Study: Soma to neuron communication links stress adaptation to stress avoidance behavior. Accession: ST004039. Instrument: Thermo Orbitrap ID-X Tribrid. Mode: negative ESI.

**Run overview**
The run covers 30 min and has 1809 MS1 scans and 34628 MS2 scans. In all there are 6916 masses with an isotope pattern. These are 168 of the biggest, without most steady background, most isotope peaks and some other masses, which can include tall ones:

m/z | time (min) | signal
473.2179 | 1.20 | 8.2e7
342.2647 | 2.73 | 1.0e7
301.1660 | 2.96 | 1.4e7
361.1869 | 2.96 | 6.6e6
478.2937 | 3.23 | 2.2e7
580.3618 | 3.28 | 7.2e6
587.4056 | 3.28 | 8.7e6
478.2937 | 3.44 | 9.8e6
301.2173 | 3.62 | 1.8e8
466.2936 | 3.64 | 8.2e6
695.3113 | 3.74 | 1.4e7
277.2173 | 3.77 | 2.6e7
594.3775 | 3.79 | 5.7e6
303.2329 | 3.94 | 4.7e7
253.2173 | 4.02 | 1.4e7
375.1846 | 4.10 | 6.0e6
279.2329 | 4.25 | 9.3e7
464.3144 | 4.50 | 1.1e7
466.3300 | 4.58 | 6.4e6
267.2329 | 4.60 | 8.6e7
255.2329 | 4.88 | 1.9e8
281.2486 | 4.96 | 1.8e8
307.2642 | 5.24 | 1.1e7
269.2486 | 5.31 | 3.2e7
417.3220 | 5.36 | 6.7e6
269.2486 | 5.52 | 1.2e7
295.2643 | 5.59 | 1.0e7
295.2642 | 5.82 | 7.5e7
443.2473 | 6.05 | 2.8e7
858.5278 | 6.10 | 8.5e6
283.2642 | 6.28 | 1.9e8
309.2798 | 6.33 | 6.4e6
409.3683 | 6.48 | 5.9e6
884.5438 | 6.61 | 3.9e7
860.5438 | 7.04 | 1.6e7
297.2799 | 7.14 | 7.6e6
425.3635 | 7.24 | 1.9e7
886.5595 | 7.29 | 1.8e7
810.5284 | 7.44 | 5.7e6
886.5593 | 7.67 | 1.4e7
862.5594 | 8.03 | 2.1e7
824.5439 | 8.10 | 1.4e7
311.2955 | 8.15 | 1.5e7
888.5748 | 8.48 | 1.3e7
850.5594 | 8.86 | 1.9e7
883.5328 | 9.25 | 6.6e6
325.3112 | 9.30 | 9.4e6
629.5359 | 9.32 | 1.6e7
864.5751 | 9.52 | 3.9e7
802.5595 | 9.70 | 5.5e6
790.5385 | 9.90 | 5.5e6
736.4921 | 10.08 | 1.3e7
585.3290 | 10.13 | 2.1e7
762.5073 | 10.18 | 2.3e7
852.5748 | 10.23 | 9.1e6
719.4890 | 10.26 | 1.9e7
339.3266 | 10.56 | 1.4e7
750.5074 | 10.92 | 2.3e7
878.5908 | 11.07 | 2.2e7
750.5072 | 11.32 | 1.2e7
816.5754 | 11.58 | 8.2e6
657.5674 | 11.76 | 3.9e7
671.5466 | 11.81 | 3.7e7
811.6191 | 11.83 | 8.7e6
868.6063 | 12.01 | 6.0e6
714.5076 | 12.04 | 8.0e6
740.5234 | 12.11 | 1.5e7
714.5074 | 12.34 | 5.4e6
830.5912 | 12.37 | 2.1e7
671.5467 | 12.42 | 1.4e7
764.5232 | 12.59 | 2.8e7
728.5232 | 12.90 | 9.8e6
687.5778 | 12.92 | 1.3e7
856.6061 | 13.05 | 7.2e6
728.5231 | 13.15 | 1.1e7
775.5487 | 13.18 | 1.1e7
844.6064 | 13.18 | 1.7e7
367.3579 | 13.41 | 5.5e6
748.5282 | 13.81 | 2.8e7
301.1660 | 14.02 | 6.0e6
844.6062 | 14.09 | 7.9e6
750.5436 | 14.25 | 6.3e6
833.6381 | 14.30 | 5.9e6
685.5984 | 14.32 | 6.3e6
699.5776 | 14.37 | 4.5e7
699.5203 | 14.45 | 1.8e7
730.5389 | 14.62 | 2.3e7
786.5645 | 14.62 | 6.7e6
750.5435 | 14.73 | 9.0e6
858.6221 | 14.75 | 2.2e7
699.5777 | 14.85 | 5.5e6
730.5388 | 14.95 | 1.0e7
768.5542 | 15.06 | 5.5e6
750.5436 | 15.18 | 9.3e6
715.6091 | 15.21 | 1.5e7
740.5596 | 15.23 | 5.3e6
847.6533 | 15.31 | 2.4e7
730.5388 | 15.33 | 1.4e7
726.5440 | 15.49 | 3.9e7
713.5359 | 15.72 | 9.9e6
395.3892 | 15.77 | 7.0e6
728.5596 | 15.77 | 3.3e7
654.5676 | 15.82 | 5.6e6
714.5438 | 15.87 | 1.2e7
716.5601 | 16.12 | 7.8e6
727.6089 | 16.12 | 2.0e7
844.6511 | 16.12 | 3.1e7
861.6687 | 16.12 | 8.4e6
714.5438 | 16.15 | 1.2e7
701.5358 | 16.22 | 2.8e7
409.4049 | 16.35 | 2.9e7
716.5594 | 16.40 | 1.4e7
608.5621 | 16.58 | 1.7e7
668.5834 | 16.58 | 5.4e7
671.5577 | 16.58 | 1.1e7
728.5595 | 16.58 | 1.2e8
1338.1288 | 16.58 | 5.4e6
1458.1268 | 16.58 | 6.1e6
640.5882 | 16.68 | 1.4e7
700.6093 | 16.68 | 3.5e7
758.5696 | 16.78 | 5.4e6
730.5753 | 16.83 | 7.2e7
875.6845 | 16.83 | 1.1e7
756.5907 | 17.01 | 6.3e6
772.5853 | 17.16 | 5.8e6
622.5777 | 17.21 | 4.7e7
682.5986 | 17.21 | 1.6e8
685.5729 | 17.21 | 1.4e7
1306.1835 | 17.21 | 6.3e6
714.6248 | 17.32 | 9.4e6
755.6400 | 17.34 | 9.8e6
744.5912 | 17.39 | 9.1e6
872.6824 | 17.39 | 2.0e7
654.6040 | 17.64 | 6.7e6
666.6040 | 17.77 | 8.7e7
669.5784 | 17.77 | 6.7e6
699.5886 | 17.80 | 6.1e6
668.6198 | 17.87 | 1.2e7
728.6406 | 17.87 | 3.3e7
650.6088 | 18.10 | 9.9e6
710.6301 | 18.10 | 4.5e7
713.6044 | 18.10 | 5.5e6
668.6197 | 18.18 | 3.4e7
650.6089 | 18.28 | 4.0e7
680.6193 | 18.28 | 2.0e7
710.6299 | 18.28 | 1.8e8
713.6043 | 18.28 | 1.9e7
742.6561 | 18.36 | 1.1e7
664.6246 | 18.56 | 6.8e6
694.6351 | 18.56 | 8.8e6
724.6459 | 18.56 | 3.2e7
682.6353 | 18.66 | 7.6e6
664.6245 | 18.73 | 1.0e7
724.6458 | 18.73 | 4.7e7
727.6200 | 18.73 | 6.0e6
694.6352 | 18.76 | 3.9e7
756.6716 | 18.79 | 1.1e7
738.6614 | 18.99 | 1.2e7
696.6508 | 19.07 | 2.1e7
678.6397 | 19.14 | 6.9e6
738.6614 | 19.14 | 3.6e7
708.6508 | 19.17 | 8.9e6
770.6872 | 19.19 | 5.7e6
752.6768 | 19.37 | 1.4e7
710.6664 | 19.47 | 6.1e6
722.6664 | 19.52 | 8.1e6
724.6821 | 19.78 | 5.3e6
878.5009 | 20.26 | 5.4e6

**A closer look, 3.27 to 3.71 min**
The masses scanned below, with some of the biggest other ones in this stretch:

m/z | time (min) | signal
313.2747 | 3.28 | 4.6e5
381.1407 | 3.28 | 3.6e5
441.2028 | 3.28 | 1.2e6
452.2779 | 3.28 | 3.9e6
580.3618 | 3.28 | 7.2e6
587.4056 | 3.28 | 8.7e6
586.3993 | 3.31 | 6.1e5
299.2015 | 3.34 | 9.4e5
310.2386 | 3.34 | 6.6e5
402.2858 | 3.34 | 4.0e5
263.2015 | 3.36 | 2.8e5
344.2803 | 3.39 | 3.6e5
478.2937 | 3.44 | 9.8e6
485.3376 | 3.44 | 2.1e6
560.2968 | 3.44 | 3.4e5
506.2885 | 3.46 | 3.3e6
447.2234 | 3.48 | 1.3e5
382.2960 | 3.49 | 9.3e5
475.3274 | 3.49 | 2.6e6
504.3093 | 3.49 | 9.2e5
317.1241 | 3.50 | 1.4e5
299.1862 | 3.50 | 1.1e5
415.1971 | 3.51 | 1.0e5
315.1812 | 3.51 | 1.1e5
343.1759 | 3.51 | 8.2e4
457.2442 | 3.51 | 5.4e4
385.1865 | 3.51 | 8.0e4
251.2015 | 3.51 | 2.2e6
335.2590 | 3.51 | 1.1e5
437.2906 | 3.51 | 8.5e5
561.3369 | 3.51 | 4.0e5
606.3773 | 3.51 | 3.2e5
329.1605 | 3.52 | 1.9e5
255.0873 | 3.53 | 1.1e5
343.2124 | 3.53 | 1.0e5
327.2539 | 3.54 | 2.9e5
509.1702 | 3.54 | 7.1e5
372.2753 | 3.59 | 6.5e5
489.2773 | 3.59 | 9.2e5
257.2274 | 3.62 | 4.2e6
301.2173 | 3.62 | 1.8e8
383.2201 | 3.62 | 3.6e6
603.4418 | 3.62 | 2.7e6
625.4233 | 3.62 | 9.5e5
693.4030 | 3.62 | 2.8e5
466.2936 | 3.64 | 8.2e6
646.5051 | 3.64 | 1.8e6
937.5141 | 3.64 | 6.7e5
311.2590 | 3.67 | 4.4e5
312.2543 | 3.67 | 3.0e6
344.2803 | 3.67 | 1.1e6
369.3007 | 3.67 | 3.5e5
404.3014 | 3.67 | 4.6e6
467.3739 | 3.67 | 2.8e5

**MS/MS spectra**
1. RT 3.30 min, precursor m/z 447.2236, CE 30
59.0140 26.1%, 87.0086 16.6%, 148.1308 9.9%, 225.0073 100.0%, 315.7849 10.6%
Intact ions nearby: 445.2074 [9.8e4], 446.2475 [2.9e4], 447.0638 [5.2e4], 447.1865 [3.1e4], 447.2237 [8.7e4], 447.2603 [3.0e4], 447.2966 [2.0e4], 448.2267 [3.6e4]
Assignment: Tentative composition C21H35O10-. Another ion of the same compound would help confirm this. Much of the strong signal is not assigned to this ion. The spectrum may be mixed.

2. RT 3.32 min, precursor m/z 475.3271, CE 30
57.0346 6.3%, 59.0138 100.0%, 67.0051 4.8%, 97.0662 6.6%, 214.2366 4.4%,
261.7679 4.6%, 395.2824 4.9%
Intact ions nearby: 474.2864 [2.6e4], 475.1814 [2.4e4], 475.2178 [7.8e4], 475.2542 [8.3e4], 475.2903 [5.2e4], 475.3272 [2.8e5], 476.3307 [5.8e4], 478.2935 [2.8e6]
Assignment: Tentative composition C25H47O8-. A better scan would help confirm this.
Fragment ions:
97.0662: C6H9O-
59.0138: C2H3O2-
57.0346: C3H5O-

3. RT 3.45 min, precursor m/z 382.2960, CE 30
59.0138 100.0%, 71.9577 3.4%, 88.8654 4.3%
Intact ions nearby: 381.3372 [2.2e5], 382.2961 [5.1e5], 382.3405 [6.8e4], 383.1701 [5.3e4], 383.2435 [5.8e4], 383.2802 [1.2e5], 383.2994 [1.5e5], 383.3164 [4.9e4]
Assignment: The ion is C22H40NO4-.
Fragment ions:
59.0138: C2H3O2-

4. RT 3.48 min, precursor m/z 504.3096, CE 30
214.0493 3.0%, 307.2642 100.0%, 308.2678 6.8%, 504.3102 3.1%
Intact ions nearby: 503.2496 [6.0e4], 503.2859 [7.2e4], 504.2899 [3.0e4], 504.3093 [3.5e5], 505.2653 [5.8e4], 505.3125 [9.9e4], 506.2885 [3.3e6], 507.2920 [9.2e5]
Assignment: lysophosphatidylethanolamine; LPE 20:2; C25H48NO7P; [M-H]-. Double-bond position and branching are not determined.
Fragment ions:
504.3102: C25H47NO7P- precursor
307.2642: C20H35O2-

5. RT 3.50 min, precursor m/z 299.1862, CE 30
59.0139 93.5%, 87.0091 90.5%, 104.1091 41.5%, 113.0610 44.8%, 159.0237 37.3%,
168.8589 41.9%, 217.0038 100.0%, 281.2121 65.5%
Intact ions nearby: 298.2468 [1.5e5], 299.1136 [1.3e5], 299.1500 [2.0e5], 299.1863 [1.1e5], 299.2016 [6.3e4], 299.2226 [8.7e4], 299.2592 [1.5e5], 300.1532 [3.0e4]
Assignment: Tentative composition C16H27O5-. The spectrum may be mixed.

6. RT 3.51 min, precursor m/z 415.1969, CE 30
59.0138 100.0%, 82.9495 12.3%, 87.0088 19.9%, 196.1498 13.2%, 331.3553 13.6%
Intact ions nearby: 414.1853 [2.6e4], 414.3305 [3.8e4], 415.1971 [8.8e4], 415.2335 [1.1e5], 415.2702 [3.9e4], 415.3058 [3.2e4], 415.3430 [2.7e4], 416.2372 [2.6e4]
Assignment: Tentative composition C20H31O9-. The spectrum may be mixed.
Fragment ions:
87.0088: C3H3O3-
59.0138: C2H3O2-

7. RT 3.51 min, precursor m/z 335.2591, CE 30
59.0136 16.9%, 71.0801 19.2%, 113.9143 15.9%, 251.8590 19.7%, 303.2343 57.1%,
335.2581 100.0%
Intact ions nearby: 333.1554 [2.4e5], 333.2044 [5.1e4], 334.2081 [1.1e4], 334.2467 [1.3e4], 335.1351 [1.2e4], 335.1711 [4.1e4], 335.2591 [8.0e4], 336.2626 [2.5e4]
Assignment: The ion is C21H35O3-.

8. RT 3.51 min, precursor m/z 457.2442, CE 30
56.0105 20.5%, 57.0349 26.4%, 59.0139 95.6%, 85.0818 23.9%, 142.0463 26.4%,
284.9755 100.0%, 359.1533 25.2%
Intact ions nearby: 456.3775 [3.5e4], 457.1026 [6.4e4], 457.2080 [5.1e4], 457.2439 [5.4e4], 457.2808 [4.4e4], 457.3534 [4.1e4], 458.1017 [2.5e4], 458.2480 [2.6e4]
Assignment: Tentative composition C23H37O9-. Another ion of the same compound would help confirm this. Much of the strong signal is not assigned to this ion. The spectrum may be mixed.

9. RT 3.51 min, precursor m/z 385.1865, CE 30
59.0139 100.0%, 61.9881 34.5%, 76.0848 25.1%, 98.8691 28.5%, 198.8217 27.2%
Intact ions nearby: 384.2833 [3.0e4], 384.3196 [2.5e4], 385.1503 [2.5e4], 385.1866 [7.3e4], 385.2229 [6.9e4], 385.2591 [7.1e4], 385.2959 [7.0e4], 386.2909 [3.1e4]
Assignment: The ion is C19H29O8-. A better scan would help confirm this. The spectrum may be mixed.

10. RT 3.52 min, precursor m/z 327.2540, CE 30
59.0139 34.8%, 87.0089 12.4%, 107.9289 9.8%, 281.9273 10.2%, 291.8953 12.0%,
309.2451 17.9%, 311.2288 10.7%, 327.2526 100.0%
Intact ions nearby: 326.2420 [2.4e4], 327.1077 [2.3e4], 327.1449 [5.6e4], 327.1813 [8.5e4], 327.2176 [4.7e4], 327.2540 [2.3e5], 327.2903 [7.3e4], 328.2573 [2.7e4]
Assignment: The ion is C19H35O4-. The spectrum may be mixed.

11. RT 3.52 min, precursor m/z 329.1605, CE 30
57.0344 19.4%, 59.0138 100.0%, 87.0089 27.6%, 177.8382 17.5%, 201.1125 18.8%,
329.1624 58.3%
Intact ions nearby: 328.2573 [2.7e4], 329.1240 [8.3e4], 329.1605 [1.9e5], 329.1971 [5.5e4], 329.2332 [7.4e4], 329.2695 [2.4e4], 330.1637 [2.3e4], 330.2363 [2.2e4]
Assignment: Tentative composition C16H25O7-. The spectrum may be mixed.
Fragment ions:
329.1624: C16H25O7- precursor
201.1125: C10H17O4-
87.0089: C3H3O3-
59.0138: C2H3O2-
57.0344: C3H5O-

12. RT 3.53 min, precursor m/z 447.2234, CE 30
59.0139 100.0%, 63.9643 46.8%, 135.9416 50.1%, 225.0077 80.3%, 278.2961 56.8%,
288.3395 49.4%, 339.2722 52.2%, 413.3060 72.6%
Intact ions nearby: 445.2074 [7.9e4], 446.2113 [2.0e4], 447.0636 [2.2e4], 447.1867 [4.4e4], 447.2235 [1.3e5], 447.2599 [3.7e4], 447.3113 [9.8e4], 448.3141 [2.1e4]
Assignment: Tentative composition C21H35O10-. A better scan would help confirm this. Much of the strong signal is not assigned to this ion. The spectrum may be mixed.

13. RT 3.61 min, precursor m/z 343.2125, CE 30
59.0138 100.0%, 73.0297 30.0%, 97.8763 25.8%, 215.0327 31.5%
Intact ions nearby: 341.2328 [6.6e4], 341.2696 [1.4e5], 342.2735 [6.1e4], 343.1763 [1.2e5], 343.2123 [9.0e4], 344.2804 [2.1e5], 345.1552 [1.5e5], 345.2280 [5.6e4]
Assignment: The ion is C18H31O6-.
Fragment ions:
73.0297: C3H5O2-
59.0138: C2H3O2-

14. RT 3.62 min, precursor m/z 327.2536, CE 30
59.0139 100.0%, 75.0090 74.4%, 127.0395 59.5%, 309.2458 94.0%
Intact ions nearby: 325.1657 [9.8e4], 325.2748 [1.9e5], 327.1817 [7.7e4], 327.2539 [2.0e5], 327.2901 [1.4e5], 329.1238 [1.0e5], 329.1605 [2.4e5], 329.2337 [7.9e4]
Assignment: The ion is C19H35O4-.
Fragment ions:
127.0395: C6H7O3-
75.0090: C2H3O3-
59.0139: C2H3O2-

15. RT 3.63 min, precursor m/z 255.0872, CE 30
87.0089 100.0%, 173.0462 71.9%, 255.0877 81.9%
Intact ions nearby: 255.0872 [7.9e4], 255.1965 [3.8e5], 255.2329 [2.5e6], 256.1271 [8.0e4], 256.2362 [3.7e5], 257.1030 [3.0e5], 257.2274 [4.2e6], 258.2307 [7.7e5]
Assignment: The ion is C12H15O6-.
Fragment ions:
255.0877: C12H15O6- precursor
173.0462: C7H9O5-
87.0089: C3H3O3-

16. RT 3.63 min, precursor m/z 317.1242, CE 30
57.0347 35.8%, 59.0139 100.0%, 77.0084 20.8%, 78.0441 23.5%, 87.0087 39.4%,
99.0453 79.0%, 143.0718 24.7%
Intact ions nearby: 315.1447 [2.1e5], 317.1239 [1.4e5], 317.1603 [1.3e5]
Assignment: The ion is C14H21O8-.
Fragment ions:
143.0718: C7H11O3-
99.0453: C5H7O2-
87.0087: C3H3O3-
59.0139: C2H3O2-
57.0347: C3H5O-

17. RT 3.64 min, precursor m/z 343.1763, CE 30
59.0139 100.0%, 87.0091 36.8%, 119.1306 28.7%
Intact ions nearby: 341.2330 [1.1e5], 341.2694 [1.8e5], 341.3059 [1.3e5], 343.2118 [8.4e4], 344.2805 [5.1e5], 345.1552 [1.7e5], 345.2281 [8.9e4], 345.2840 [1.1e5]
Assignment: Tentative composition C17H27O7-.
Fragment ions:
87.0091: C3H3O3-
59.0139: C2H3O2-

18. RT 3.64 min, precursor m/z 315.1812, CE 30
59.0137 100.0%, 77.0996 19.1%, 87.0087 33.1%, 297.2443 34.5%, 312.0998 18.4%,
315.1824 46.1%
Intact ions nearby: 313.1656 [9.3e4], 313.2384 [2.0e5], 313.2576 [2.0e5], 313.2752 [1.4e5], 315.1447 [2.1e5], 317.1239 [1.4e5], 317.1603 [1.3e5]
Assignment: Tentative composition C16H27O6-.
Fragment ions:
315.1824: C16H27O6- precursor
87.0087: C3H3O3-
59.0137: C2H3O2-

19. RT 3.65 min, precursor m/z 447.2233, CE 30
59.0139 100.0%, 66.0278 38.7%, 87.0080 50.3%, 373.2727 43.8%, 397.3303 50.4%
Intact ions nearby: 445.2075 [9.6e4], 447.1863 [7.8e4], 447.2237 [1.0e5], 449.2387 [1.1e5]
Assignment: Tentative composition C21H35O10-.
Fragment ions:
87.0080: C3H3O3-
59.0139: C2H3O2-

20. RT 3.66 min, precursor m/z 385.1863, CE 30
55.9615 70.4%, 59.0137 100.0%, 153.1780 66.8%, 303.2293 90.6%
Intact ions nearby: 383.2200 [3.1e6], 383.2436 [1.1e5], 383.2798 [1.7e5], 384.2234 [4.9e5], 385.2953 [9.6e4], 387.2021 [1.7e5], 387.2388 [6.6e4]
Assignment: Tentative composition C19H29O8-.

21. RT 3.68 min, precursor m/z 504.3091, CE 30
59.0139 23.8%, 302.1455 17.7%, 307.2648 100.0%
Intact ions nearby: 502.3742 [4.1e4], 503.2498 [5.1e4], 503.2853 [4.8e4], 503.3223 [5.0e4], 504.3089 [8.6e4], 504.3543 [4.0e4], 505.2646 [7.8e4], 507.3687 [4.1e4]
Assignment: Likely the lipid LPE 20:2 (C25H48NO7P, [M-H]-).
Fragment ions:
307.2648: C20H35O2-
59.0139: C2H3O2-

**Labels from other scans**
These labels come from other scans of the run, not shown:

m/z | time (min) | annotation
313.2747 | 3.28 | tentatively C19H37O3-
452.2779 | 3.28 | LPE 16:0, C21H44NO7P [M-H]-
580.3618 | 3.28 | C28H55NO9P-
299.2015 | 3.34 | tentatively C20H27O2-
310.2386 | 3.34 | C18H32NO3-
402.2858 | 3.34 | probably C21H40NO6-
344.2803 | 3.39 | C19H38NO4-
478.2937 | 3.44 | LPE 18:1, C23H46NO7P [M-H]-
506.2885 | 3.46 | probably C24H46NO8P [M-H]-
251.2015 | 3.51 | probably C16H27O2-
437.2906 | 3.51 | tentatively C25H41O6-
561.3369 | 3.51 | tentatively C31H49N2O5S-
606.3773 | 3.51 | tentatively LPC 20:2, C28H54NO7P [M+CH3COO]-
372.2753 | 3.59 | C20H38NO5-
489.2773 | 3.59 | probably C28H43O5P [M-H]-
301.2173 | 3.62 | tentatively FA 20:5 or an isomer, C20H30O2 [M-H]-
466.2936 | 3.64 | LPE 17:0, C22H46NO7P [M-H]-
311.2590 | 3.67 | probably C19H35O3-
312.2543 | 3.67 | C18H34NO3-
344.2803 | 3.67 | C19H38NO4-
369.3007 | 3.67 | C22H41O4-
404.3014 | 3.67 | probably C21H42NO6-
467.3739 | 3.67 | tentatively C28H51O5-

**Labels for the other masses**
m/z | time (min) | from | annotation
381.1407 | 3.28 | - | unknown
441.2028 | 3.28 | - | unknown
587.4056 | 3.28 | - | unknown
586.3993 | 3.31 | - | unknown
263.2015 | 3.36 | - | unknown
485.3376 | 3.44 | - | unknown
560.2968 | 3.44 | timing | probably [M-H+CH3COONa]- of the molecule that gives 478.2937 (LPE 18:1)
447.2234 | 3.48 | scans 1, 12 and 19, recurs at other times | tentatively C21H35O10- (the spectrum may be mixed) (perhaps background, or a peak's tail)
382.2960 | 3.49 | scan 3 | C22H40NO4-
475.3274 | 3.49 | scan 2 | tentatively C25H47O8-
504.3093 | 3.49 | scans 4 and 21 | LPE 20:2, C25H48NO7P [M-H]-
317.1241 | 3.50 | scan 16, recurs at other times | C14H21O8- (perhaps background, or a peak's tail)
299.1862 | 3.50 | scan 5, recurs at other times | tentatively C16H27O5- (the spectrum may be mixed) (perhaps background, or a peak's tail)
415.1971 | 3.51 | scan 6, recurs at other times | tentatively C20H31O9- (the spectrum may be mixed) (perhaps background, or a peak's tail)
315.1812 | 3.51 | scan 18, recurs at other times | tentatively C16H27O6- (perhaps background, or a peak's tail)
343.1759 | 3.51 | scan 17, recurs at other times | tentatively C17H27O7- (perhaps background, or a peak's tail)
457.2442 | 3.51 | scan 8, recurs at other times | tentatively C23H37O9- (the spectrum may be mixed) (perhaps background, or a peak's tail)
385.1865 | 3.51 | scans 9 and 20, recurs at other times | probably C19H29O8- (the spectrum may be mixed) (perhaps background, or a peak's tail)
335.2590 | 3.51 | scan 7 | probably C21H35O3-
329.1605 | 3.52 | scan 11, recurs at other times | tentatively C16H25O7- (the spectrum may be mixed) (perhaps background, or a peak's tail)
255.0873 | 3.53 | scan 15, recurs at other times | C12H15O6- (perhaps background, or a peak's tail)
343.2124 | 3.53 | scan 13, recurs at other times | C18H31O6- (perhaps background, or a peak's tail)
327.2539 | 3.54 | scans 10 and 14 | probably C19H35O4- (the spectrum may be mixed)
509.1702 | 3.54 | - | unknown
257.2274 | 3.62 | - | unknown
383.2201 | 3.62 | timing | probably [M-H+CH3COONa]- of the molecule that gives 301.2173 (tentatively FA 20:5 or an isomer)
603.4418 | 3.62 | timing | probably [2M-H]- of the molecule that gives 301.2173 (tentatively FA 20:5 or an isomer)
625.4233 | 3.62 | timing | probably [2M+Na-2H]- of the molecule that gives 301.2173 (tentatively FA 20:5 or an isomer)
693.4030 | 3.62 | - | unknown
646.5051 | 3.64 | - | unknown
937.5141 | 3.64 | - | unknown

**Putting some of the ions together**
- At 3.44 min, 2 masses probably come from one molecule, LPE 18:1 (C23H46NO7P): 478.2937 [M-H]- and 560.2968 [M-H+CH3COONa]-.
- At 3.62 min, 4 masses probably come from one molecule, tentatively FA 20:5 or an isomer (C20H30O2): 301.2173 [M-H]-, 383.2201 [M-H+CH3COONa]-, 603.4418 [2M-H]- and 625.4233 [2M+Na-2H]-.